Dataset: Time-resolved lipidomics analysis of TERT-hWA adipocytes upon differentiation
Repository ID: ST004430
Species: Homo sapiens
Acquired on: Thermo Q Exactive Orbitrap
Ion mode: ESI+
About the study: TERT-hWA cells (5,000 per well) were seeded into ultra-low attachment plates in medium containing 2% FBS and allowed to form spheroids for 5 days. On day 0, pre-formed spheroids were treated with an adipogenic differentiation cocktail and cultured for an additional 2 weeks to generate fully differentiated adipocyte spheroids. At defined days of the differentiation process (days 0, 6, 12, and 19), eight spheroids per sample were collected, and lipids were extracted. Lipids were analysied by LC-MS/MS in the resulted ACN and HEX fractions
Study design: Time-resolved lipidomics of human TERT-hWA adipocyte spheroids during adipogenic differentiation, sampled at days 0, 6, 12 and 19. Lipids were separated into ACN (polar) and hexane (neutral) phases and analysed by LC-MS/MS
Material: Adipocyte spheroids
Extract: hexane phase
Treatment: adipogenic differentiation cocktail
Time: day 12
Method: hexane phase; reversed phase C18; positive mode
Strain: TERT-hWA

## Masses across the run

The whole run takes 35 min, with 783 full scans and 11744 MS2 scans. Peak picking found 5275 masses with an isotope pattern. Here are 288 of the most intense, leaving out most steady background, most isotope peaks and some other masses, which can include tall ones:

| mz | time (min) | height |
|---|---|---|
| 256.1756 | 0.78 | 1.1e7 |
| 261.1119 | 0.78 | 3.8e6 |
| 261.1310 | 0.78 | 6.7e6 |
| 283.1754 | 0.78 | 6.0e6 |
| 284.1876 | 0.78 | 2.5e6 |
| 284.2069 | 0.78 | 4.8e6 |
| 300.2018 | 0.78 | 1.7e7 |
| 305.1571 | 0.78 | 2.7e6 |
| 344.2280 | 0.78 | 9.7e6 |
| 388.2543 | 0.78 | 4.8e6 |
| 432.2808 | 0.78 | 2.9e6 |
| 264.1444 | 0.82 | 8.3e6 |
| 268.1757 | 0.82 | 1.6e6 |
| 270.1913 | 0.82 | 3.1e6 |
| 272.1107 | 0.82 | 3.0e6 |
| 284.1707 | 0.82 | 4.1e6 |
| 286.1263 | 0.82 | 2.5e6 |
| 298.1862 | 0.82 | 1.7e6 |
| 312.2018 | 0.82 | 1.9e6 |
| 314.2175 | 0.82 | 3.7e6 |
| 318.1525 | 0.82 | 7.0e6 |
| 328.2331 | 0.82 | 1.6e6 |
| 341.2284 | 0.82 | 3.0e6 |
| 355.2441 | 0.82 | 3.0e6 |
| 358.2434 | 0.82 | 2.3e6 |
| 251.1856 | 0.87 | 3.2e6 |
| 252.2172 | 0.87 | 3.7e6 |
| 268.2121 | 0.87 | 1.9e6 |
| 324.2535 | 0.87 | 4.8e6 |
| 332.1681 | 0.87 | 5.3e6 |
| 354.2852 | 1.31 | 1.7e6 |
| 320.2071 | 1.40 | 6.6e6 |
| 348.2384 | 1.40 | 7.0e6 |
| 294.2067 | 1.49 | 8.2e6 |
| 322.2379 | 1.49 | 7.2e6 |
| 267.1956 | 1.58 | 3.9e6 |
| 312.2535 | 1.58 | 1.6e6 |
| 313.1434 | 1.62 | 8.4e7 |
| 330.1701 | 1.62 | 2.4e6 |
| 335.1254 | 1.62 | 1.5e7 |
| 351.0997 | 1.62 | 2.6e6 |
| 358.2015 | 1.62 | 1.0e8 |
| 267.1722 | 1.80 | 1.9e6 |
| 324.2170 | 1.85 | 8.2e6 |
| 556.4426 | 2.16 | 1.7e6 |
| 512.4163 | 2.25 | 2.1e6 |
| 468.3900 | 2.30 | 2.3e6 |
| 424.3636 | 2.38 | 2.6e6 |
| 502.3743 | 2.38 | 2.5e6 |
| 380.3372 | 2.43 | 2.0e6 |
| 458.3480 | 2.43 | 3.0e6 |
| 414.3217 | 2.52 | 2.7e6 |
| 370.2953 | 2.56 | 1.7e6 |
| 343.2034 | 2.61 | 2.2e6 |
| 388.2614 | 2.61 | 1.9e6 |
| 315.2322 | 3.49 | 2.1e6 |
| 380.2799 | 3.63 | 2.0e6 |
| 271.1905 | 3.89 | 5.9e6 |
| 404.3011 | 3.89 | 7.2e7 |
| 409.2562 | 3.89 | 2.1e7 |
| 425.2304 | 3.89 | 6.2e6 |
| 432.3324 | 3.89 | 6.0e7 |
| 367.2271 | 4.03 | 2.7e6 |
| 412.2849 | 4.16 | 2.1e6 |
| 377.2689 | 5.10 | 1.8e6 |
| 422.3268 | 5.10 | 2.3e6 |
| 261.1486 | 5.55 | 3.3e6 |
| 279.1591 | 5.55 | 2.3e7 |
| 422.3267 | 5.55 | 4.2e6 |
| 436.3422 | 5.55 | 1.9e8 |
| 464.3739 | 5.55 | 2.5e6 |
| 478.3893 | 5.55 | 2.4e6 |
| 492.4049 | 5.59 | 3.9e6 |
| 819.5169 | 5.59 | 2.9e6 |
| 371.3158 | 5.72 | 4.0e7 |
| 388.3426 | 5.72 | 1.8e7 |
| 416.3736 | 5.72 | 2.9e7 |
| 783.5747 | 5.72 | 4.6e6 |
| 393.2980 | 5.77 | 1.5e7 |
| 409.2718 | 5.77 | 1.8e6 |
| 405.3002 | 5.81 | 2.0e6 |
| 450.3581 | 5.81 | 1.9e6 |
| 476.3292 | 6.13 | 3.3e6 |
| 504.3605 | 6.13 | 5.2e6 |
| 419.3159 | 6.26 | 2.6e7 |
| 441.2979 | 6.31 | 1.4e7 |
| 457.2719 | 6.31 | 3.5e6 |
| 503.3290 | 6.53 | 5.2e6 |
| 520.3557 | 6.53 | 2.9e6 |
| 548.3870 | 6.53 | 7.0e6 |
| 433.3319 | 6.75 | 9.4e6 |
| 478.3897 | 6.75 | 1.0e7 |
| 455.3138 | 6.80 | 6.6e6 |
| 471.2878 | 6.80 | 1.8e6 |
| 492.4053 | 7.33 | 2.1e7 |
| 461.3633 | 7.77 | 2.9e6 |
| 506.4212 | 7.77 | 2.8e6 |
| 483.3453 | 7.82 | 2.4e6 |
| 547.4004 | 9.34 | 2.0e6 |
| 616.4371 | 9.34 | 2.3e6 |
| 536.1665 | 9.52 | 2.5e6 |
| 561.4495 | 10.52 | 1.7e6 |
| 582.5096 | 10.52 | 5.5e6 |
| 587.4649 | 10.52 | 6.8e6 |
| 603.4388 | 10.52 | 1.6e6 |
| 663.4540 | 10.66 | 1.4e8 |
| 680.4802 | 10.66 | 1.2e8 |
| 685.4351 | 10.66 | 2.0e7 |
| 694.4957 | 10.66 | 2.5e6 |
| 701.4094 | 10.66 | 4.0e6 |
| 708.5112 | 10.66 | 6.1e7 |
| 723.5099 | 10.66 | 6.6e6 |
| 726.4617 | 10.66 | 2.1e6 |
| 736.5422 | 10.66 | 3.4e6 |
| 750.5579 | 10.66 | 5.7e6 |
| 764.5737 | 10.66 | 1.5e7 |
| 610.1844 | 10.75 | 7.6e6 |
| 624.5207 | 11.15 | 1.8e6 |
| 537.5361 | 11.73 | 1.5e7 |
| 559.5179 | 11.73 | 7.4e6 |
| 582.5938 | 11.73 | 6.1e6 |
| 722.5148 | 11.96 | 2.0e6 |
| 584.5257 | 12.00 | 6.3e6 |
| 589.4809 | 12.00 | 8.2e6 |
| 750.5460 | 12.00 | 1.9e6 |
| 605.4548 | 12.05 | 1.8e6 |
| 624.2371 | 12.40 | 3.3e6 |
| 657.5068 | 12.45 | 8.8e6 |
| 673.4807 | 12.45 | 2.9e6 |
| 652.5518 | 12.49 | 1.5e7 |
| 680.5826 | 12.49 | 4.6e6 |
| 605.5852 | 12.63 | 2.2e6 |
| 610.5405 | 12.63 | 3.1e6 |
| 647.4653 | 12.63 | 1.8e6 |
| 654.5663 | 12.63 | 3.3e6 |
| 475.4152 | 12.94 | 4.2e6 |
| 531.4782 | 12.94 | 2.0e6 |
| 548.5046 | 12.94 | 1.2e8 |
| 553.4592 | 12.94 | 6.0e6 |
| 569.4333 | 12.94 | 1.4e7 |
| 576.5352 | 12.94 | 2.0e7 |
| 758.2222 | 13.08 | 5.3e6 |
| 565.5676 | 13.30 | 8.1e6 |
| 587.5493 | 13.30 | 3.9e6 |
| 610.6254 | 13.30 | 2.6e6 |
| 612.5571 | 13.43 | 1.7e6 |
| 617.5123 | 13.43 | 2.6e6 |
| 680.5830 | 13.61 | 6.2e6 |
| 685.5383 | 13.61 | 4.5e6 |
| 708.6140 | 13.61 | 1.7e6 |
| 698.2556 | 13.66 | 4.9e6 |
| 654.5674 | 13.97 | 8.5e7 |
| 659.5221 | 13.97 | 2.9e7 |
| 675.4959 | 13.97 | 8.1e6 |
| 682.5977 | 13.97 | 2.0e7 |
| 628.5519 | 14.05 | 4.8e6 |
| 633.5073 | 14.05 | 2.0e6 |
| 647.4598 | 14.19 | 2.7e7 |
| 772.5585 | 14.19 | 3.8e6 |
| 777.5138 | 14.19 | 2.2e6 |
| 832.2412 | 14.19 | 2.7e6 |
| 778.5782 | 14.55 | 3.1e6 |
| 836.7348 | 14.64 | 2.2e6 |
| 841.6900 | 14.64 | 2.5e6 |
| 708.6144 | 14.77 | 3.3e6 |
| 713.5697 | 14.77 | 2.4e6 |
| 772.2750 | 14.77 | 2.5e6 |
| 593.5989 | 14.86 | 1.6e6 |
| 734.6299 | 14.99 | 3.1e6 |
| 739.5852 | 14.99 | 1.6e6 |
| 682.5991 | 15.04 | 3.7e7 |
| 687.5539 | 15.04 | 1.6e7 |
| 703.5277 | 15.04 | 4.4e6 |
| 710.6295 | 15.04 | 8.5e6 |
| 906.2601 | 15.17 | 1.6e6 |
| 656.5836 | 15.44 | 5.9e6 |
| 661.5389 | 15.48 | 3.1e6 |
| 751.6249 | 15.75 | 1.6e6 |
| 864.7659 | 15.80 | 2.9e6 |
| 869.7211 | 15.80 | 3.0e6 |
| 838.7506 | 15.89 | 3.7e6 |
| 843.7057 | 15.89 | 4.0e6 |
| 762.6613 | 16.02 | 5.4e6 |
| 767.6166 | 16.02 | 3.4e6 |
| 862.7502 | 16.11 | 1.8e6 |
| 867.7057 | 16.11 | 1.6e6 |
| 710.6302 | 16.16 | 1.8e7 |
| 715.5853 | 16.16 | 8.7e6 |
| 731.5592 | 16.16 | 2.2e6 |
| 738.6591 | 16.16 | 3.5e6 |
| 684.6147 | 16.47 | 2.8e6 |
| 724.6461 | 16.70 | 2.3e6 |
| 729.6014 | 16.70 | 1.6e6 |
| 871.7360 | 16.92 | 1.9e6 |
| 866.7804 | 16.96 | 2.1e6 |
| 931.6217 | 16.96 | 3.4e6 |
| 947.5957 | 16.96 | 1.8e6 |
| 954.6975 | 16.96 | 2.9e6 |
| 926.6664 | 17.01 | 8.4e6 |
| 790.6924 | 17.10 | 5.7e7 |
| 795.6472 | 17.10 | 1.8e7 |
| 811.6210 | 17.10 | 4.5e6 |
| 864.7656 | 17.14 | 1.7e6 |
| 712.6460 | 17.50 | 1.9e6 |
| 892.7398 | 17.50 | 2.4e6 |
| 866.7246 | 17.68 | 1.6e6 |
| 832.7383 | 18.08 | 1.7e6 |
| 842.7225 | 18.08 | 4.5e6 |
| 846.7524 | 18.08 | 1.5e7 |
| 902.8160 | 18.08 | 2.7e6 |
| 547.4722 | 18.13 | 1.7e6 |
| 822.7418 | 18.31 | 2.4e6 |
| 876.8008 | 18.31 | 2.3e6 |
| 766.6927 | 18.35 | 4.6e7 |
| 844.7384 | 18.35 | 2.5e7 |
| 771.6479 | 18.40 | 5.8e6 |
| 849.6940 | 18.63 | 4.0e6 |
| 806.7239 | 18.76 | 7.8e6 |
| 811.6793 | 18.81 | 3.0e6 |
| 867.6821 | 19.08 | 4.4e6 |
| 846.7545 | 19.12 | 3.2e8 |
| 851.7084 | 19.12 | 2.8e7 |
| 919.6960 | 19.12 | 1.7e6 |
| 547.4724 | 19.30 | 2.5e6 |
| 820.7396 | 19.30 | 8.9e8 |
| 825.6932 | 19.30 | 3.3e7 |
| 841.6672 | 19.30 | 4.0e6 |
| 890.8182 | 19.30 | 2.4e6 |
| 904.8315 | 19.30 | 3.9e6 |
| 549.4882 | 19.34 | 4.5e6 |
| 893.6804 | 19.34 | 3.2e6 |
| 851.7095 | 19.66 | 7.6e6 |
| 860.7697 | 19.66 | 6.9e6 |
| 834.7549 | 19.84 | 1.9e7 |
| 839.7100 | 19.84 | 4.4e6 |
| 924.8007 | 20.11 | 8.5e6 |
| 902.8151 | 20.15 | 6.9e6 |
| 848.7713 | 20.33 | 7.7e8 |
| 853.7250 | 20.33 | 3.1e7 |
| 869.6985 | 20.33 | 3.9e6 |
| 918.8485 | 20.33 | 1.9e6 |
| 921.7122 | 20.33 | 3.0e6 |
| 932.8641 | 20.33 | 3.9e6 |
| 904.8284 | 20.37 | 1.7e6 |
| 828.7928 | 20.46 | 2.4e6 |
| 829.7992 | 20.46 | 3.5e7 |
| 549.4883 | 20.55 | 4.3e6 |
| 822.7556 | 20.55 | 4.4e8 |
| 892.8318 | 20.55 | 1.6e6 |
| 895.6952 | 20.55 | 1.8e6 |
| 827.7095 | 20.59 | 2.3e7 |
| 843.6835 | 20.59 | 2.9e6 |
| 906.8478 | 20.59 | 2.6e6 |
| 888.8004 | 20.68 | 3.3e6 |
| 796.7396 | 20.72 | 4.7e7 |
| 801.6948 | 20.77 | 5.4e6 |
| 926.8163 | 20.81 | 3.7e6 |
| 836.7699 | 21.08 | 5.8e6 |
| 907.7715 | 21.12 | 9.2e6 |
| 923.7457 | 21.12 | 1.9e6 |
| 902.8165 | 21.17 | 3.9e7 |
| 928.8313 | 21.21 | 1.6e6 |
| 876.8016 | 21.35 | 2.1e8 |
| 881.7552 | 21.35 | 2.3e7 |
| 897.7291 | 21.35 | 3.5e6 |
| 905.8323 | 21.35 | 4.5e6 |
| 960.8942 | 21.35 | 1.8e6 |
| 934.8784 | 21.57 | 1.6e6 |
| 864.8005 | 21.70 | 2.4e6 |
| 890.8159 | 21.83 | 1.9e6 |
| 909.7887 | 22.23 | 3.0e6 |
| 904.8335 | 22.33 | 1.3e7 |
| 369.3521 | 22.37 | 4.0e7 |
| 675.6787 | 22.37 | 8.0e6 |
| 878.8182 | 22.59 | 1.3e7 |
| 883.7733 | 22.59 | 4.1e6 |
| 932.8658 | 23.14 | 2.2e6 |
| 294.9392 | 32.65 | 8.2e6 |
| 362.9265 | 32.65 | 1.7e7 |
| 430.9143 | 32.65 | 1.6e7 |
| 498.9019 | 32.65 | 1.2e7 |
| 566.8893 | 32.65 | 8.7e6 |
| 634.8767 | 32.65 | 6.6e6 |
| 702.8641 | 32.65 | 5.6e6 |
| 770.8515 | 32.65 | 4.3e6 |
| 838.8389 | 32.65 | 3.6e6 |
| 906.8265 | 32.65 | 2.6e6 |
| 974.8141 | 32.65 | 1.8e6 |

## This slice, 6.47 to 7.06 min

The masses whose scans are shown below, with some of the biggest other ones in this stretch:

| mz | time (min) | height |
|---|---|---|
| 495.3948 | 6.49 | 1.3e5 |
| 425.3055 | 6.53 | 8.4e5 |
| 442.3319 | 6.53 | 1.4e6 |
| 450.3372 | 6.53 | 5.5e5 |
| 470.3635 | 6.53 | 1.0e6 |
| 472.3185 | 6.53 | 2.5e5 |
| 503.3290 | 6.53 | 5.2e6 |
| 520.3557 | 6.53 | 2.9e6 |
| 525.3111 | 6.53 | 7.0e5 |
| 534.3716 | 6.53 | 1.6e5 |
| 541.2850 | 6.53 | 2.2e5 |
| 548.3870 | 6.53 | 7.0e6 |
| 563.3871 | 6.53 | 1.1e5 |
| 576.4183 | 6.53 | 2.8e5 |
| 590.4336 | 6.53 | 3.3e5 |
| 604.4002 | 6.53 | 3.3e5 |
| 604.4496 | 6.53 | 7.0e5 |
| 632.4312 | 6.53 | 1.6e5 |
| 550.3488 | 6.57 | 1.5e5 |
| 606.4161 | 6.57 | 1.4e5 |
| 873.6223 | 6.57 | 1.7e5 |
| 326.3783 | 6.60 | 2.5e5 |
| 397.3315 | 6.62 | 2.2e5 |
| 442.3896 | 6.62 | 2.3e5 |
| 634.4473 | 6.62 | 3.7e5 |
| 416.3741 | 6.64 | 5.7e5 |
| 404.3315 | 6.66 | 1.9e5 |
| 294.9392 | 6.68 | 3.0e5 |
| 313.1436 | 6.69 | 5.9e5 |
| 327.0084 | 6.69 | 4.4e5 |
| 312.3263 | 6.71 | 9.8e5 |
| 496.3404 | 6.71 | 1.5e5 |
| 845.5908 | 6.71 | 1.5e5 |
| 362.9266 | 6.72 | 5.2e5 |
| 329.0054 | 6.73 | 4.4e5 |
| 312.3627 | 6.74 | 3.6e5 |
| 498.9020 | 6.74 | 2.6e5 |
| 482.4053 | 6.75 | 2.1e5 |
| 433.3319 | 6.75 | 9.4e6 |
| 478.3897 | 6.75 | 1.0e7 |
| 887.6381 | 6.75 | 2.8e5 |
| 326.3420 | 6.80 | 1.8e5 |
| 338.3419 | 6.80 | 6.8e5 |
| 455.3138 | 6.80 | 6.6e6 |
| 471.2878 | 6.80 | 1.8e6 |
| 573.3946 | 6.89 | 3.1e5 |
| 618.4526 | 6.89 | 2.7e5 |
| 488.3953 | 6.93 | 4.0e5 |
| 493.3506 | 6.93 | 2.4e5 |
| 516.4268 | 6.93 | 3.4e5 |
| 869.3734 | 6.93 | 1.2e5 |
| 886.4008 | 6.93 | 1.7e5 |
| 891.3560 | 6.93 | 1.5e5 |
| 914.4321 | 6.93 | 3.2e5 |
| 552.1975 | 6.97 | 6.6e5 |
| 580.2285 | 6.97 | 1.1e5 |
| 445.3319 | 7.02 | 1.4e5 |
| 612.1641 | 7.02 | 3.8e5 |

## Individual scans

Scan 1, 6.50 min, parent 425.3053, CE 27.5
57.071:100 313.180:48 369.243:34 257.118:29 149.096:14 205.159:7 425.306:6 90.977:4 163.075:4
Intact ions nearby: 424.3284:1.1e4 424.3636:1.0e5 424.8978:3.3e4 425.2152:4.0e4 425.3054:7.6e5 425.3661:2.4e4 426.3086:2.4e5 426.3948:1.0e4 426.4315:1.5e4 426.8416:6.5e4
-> Ion formula C28H41O3+; adduct and structure open.
Annotated peaks: 57.071 = C4H9+ | 149.096 = C10H13O+ | 163.075 = C10H11O2+ | 205.159 = C14H21O+ | 257.118 = C16H17O3+ | 313.180 = C20H25O3+ | 369.243 = C24H33O3+ loss of C4H8 | 425.306 = C28H41O3+ precursor

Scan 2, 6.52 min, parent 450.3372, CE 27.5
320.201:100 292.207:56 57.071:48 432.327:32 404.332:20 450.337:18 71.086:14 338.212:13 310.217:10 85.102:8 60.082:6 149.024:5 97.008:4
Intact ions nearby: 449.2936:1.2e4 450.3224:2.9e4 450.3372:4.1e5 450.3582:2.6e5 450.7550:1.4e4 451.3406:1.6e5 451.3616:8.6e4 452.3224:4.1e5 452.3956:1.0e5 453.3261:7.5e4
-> Ion C30H44NO2+; neutral C30H43NO2, RDBE 10; structure open.
Annotated peaks: 57.071 = C4H9+ | 60.082 = C3H10N+ | 71.086 = C5H11+ | 85.102 = C6H13+ | 292.207 = C21H26N+ | 310.217 = C21H28NO+ | 320.201 = C22H26NO+ | 338.212 = C22H28NO2+ | 404.332 = C29H42N+ loss of CH2O2 | 432.327 = C30H42NO+ loss of H2O | 450.337 = C30H44NO2+ precursor

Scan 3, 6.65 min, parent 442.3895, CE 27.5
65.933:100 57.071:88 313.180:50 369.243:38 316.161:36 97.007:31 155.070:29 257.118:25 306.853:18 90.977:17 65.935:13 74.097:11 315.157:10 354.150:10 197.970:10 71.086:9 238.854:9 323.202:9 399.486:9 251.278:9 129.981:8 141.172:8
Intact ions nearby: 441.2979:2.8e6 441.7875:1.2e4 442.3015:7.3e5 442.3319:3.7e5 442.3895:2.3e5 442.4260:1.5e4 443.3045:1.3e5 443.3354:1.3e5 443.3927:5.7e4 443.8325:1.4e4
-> Best ion formula, uncertain: C26H52NO4+. The spectrum may be mixed.

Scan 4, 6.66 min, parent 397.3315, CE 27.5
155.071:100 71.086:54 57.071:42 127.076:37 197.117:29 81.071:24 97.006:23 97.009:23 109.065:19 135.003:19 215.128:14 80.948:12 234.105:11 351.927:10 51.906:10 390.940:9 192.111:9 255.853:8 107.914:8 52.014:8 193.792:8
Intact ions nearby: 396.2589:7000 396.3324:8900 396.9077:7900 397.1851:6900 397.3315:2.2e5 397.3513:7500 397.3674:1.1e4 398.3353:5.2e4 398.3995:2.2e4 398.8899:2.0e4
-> Ion C24H45O4+, likely [M+H]+ of C24H44O4; structure open.
Chance of each structure for C24H44O4 [M+H]+: bis(2-ethylhexyl) cyclohexane-1,2-dicarboxylate, CCCCC(CC)COC(=O)C1CCCCC1C(=O)OCC(CC)CCCC, p=0.17 | bis(6-methylheptyl) cyclohexane-1,2-dicarboxylate, CC(C)CCCCCOC(=O)C1CCCCC1C(=O)OCCCCCC(C)C, p=0.13 | bis(2-ethylhexyl) 2-methyl-5-methylidenehexanedioate, C=C(CCC(C)C(=O)OCC(CC)CCCC)C(=O)OCC(CC)CCCC, p=0.03 | other, p=0.67
Annotated peaks: 57.071 = C4H9+ | 71.086 = C5H11+ | 81.071 = C6H9+ | 109.065 = C7H9O+ | 127.076 = C7H11O2+ | 155.071 = C8H11O3+ | 197.117 = C11H17O3+ | 215.128 = C11H19O4+

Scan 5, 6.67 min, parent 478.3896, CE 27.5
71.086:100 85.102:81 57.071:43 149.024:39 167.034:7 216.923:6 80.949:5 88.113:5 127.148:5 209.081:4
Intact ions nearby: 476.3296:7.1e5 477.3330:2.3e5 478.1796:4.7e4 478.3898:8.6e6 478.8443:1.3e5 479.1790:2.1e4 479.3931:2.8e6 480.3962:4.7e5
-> Ion formula C29H52NO4+; adduct and structure open.
Annotated peaks: 57.071 = C4H9+ | 71.086 = C5H11+ | 85.102 = C6H13+ | 127.148 = C9H19+ | 149.024 = C8H5O3+ | 167.034 = C8H7O4+ | 209.081 = C11H13O4+

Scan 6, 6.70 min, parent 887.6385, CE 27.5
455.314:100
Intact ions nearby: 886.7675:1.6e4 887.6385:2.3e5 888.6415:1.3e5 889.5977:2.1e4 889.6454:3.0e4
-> Ion C54H88NaO8+, likely [2M+Na]+ of C27H44O4; structure open. Another ion of the same compound would help confirm this.
Annotated peaks: 455.314 = C27H44NaO4+

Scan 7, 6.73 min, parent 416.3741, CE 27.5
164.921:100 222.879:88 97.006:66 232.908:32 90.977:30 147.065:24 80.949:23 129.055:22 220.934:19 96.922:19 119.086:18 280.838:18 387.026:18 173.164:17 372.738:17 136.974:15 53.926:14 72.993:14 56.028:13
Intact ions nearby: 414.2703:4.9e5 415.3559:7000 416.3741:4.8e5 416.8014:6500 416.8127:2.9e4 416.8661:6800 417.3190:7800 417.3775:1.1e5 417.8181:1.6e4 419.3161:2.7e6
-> Best ion formula, uncertain: C24H50NO4+. This scan alone may not settle the call. Much of the strong signal is not assigned to this ion.

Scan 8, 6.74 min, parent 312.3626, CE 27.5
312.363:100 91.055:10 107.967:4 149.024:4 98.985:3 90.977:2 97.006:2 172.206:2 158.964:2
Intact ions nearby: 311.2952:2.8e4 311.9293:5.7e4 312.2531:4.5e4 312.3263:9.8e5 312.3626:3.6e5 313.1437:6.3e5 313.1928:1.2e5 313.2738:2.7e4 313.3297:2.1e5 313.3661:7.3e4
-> By mass alone: 172.206 C11H26N+, 91.055 C7H7+. Possible markers: 91.055 (benzyl or tropylium). The spectrum may be mixed.

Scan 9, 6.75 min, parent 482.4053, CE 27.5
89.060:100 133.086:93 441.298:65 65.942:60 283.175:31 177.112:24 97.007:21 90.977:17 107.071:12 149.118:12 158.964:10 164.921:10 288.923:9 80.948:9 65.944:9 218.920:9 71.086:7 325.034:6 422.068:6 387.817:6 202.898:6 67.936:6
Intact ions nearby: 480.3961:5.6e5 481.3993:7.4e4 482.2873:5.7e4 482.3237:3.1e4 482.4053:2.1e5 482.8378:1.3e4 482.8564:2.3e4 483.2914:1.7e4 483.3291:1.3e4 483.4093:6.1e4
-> Ion C25H56NO7+, likely [M+NH4]+ of C25H52O7; structure open. This scan alone may not settle the call.
Chance of each structure for C25H52O7 [M+NH4]+: CCCCCCCCCCCCCOCCOCCOCCOCCOCCOCCO, p=0.22 | CCCCCCCCCCCC(C)OCCOCCOCCOCCOCCOCCO (in silico), p=0.06 | other, p=0.72
Annotated peaks: 71.086 = C5H11+ | 107.071 = C4H11O3+ | 149.118 = C7H17O3+ | 283.175 = C12H27O7+

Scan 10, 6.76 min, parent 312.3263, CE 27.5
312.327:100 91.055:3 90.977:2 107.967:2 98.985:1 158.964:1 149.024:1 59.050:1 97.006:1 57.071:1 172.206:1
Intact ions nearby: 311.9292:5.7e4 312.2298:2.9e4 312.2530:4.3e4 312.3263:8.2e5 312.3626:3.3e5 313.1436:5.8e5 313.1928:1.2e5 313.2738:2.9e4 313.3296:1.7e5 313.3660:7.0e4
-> Best ion formula, uncertain: C20H42NO+. This scan alone may not settle the call.

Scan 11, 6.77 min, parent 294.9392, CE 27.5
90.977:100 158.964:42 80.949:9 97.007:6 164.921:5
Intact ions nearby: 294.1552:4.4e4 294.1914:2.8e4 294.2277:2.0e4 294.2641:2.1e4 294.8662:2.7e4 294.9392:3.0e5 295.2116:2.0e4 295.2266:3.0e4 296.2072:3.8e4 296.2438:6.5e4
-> Reads as salt cluster ion.

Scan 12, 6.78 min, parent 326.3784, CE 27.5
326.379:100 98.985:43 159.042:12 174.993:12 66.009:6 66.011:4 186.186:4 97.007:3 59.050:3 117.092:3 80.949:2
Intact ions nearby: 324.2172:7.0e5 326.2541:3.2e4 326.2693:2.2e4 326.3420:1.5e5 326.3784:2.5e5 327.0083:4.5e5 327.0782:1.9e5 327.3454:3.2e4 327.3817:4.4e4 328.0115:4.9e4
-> Best ion formula, uncertain: C22H48N+. This spectrum alone may not be enough to confirm it.

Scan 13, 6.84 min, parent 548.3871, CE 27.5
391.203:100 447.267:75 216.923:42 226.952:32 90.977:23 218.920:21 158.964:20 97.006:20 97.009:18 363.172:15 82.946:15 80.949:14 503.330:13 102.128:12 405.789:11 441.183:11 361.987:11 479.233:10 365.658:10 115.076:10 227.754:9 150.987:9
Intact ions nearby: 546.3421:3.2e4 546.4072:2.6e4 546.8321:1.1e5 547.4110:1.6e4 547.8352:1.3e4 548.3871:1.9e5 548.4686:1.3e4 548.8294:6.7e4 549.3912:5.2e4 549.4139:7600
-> Neutral losses: C2H7N to 503.330. By mass alone: 115.076 C6H11O2+, 102.128 C6H16N+.

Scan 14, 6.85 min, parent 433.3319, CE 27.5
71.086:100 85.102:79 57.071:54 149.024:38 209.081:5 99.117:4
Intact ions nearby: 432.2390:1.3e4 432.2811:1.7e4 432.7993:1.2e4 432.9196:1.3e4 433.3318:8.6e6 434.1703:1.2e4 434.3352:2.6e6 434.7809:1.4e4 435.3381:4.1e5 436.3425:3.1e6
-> Comes out with scan 6, and together they fit one molecule, C27H44O4, as [2M+Na]+ there and [M+H]+ here. The ion is then C27H45O4+.
Chance of each structure for C27H44O4 [M+H]+: CC(C)CCCCCCCOC(=O)c1ccccc1C(=O)OCCCCCCC(C)C, p=0.14 | 2-O-decyl 1-O-nonyl benzene-1,2-dicarboxylate, CCCCCCCCCCOC(=O)c1ccccc1C(=O)OCCCCCCCCC, p=0.09 | other, p=0.77
Annotated peaks: 57.071 = C4H9+ | 71.086 = C5H11+ | 85.102 = C6H13+ | 99.117 = C7H15+ | 149.024 = C8H5O3+ | 209.081 = C11H13O4+

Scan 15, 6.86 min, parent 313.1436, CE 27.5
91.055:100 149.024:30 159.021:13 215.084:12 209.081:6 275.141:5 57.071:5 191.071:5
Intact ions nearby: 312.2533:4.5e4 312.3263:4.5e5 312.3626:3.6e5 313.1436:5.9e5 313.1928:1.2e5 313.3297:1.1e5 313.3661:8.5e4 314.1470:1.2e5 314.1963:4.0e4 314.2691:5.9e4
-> [M+H]+ of C19H20O4; probably Benzyl butyl phthalate, CCCCOC(=O)c1ccccc1C(=O)OCc1ccccc1 or a near isomer.
Annotated peaks: 57.071 = C4H9+ | 91.055 = C7H7+ | 149.024 = C8H5O3+ | 191.071 = C11H11O3+ | 209.081 = C11H13O4+

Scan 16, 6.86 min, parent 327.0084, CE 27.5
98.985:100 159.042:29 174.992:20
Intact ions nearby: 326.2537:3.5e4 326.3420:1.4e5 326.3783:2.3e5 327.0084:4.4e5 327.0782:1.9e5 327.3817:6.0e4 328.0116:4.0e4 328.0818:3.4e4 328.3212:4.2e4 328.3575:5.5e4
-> Best ion formula, uncertain: C9H19Cl3O4P+.

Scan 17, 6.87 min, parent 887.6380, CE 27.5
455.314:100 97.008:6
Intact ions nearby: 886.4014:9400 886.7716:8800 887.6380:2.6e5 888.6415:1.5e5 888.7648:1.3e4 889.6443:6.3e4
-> Ion C54H88NaO8+, likely [2M+Na]+ of C27H44O4; structure open. Another ion of the same compound would help confirm this.
Annotated peaks: 455.314 = C27H44NaO4+

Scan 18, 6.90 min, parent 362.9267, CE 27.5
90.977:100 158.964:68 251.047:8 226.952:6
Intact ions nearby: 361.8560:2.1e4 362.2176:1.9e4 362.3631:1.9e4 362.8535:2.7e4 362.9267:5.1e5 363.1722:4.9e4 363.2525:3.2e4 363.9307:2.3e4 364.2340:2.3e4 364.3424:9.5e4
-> Reads as salt cluster ion.

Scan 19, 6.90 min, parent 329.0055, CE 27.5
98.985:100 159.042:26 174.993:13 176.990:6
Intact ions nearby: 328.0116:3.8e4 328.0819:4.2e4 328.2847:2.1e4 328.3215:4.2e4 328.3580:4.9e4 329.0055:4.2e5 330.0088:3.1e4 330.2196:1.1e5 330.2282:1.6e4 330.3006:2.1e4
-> Best ion formula, uncertain: C9H19Cl3O4P+. What was isolated is the M+2 isotope of that ion.

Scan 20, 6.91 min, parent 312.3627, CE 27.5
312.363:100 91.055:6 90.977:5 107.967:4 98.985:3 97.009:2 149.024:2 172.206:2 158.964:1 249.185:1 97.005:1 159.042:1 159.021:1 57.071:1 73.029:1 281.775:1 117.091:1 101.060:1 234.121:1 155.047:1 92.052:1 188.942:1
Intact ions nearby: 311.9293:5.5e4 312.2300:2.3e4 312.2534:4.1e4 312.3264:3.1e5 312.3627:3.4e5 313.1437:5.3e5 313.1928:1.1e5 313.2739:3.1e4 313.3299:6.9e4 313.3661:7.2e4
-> By mass alone: 172.206 C11H26N+, 91.055 C7H7+, 73.029 C3H5O2+, 57.071 C4H9+. Possible markers: 91.055 (benzyl or tropylium). The spectrum may be mixed.

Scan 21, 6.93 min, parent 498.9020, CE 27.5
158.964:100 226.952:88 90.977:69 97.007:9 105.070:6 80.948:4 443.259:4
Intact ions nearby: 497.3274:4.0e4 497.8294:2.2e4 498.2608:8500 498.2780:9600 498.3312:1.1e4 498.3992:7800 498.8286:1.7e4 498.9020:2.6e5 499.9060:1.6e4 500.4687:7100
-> Reads as salt cluster ion.

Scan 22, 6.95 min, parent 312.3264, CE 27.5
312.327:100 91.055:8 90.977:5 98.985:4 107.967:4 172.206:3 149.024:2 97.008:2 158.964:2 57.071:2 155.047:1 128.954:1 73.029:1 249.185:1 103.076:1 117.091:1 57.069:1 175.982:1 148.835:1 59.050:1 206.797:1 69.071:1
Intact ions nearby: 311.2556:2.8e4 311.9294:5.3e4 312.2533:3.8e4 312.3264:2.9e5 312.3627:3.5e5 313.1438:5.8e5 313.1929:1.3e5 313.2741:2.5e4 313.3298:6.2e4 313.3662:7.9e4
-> Best ion formula, uncertain: C20H42NO+. This scan alone may not settle the call. The spectrum may be mixed.

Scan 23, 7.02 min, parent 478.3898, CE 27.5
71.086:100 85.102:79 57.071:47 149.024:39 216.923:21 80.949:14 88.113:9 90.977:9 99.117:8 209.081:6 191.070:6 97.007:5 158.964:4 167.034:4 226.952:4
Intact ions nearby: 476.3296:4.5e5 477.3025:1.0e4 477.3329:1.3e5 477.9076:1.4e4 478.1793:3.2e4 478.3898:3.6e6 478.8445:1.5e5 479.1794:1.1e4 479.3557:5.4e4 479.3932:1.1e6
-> Best ion formula, uncertain: C29H52NO4+.
Chance of each structure for C29H48O4 [M+NH4]+: 1-O-decyl 2-O-undecyl benzene-1,2-dicarboxylate, CCCCCCCCCCCOC(=O)c1ccccc1C(=O)OCCCCCCCCCC, p=0.12 | 2-O-octadecyl 1-O-propyl benzene-1,2-dicarboxylate, CCCCCCCCCCCCCCCCCCOC(=O)c1ccccc1C(=O)OCCC, p=0.03 | other, p=0.85
Annotated peaks: 57.071 = C4H9+ | 71.086 = C5H11+ | 85.102 = C6H13+ | 99.117 = C7H15+ | 149.024 = C8H5O3+ | 167.034 = C8H7O4+ | 191.070 = C11H11O3+ | 209.081 = C11H13O4+

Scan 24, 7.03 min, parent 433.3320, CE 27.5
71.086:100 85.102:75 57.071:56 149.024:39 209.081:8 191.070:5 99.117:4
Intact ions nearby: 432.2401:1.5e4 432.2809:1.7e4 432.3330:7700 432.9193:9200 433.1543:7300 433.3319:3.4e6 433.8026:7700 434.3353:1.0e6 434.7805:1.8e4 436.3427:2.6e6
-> This mass peaks at the same time as that of scan 6, and the two masses fit one molecule, C27H44O4, as [2M+Na]+ there and [M+H]+ here. The ion is then C27H45O4+.
Chance of each structure for C27H44O4 [M+H]+: CC(C)CCCCCCCOC(=O)c1ccccc1C(=O)OCCCCCCC(C)C, p=0.14 | 2-O-decyl 1-O-nonyl benzene-1,2-dicarboxylate, CCCCCCCCCCOC(=O)c1ccccc1C(=O)OCCCCCCCCC, p=0.09 | other, p=0.77
Annotated peaks: 57.071 = C4H9+ | 71.086 = C5H11+ | 85.102 = C6H13+ | 99.117 = C7H15+ | 149.024 = C8H5O3+ | 191.070 = C11H11O3+ | 209.081 = C11H13O4+

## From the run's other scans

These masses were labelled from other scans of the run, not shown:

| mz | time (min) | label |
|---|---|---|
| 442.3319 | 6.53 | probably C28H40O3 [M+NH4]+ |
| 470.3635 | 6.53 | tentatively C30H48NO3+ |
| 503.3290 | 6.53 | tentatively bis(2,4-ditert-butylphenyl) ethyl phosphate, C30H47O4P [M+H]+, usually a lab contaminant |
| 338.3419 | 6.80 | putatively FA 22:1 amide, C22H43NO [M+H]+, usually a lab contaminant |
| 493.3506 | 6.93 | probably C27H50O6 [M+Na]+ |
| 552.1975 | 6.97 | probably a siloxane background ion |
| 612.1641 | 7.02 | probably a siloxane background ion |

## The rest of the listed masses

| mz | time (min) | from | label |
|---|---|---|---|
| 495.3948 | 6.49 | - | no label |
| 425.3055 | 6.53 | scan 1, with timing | probably [M+H]+ of the molecule that gives 442.3319 (C28H40O3) |
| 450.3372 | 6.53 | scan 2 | C30H44NO2+ |
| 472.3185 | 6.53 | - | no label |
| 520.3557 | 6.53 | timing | probably [M+NH4]+ of the molecule that gives 503.3290 (tentatively bis(2,4-ditert-butylphenyl) ethyl phosphate), usually a lab contaminant |
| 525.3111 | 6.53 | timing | probably [M+Na]+ of the molecule that gives 503.3290 (tentatively bis(2,4-ditert-butylphenyl) ethyl phosphate), usually a lab contaminant |
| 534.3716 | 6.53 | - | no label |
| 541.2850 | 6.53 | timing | probably [M+K]+ of the molecule that gives 503.3290 (tentatively bis(2,4-ditert-butylphenyl) ethyl phosphate), usually a lab contaminant |
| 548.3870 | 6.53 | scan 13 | no label |
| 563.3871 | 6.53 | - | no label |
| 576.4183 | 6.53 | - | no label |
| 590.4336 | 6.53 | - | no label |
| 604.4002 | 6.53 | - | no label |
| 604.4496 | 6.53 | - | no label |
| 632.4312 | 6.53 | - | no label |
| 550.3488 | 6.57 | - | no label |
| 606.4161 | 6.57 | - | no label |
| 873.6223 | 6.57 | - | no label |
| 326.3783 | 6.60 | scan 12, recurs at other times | tentatively C22H48N+ (perhaps background, or a peak's tail) |
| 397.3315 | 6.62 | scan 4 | probably C24H44O4 [M+H]+ |
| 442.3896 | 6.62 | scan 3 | tentatively C26H52NO4+ (the spectrum may be mixed) |
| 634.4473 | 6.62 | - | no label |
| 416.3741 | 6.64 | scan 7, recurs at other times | tentatively C24H50NO4+ (the spectrum may be mixed) (perhaps background, or a peak's tail) |
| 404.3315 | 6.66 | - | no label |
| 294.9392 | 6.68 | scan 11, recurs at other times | probably a salt cluster ion (perhaps background, or a peak's tail) |
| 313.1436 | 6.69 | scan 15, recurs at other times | likely Benzyl butyl phthalate or an isomer, C19H20O4 [M+H]+, usually a lab contaminant (perhaps background, or a peak's tail) |
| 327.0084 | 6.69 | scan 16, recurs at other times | tentatively C9H19Cl3O4P+ (perhaps background, or a peak's tail) |
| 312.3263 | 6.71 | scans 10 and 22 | tentatively C20H42NO+ |
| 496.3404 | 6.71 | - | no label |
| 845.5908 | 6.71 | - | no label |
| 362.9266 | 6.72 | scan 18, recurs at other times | probably a salt cluster ion (perhaps background, or a peak's tail) |
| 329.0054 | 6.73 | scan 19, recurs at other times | perhaps an isotope peak of C9H19Cl3O4P+ (perhaps background, or a peak's tail) |
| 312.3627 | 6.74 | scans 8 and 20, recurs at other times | no label (perhaps background, or a peak's tail) |
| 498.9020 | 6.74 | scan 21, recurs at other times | probably a salt cluster ion (perhaps background, or a peak's tail) |
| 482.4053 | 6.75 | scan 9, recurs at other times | probably C25H52O7 [M+NH4]+ (perhaps background, or a peak's tail) |
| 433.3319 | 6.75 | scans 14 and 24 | probably C27H44O4 [M+H]+ |
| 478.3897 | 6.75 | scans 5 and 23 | C29H52NO4+ |
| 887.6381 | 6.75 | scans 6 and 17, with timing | probably [2M+Na]+ of the molecule that gives 433.3319 (C27H44O4) |
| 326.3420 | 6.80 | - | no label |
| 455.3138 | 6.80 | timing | probably [M+Na]+ of the molecule that gives 433.3319 (C27H44O4) |
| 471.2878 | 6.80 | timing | probably [M+K]+ of the molecule that gives 433.3319 (C27H44O4) |
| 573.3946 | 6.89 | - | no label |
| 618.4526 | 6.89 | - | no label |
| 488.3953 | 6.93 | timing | probably [M+NH4]+ of the molecule that gives 493.3506 (C27H50O6) |
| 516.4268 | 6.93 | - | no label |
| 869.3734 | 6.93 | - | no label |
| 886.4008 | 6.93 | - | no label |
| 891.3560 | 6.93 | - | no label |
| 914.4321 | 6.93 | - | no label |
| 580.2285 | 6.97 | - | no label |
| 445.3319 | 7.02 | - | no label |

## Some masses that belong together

- At 6.53 min, 4 masses probably come from one molecule, tentatively bis(2,4-ditert-butylphenyl) ethyl phosphate (C30H47O4P), usually a lab contaminant: 503.3290 [M+H]+, 525.3111 [M+Na]+, 520.3557 [M+NH4]+ and 541.2850 [M+K]+.
- At 6.53 min, 2 masses probably come from one molecule, C28H40O3: 442.3319 [M+NH4]+ and 425.3055 [M+H]+.
- At 6.75 min, 4 masses probably come from one molecule, C27H44O4: 433.3319 [M+H]+, 455.3138 [M+Na]+, 471.2878 [M+K]+ and 887.6381 [2M+Na]+.
- At 6.93 min, 2 masses probably come from one molecule, C27H50O6: 493.3506 [M+Na]+ and 488.3953 [M+NH4]+.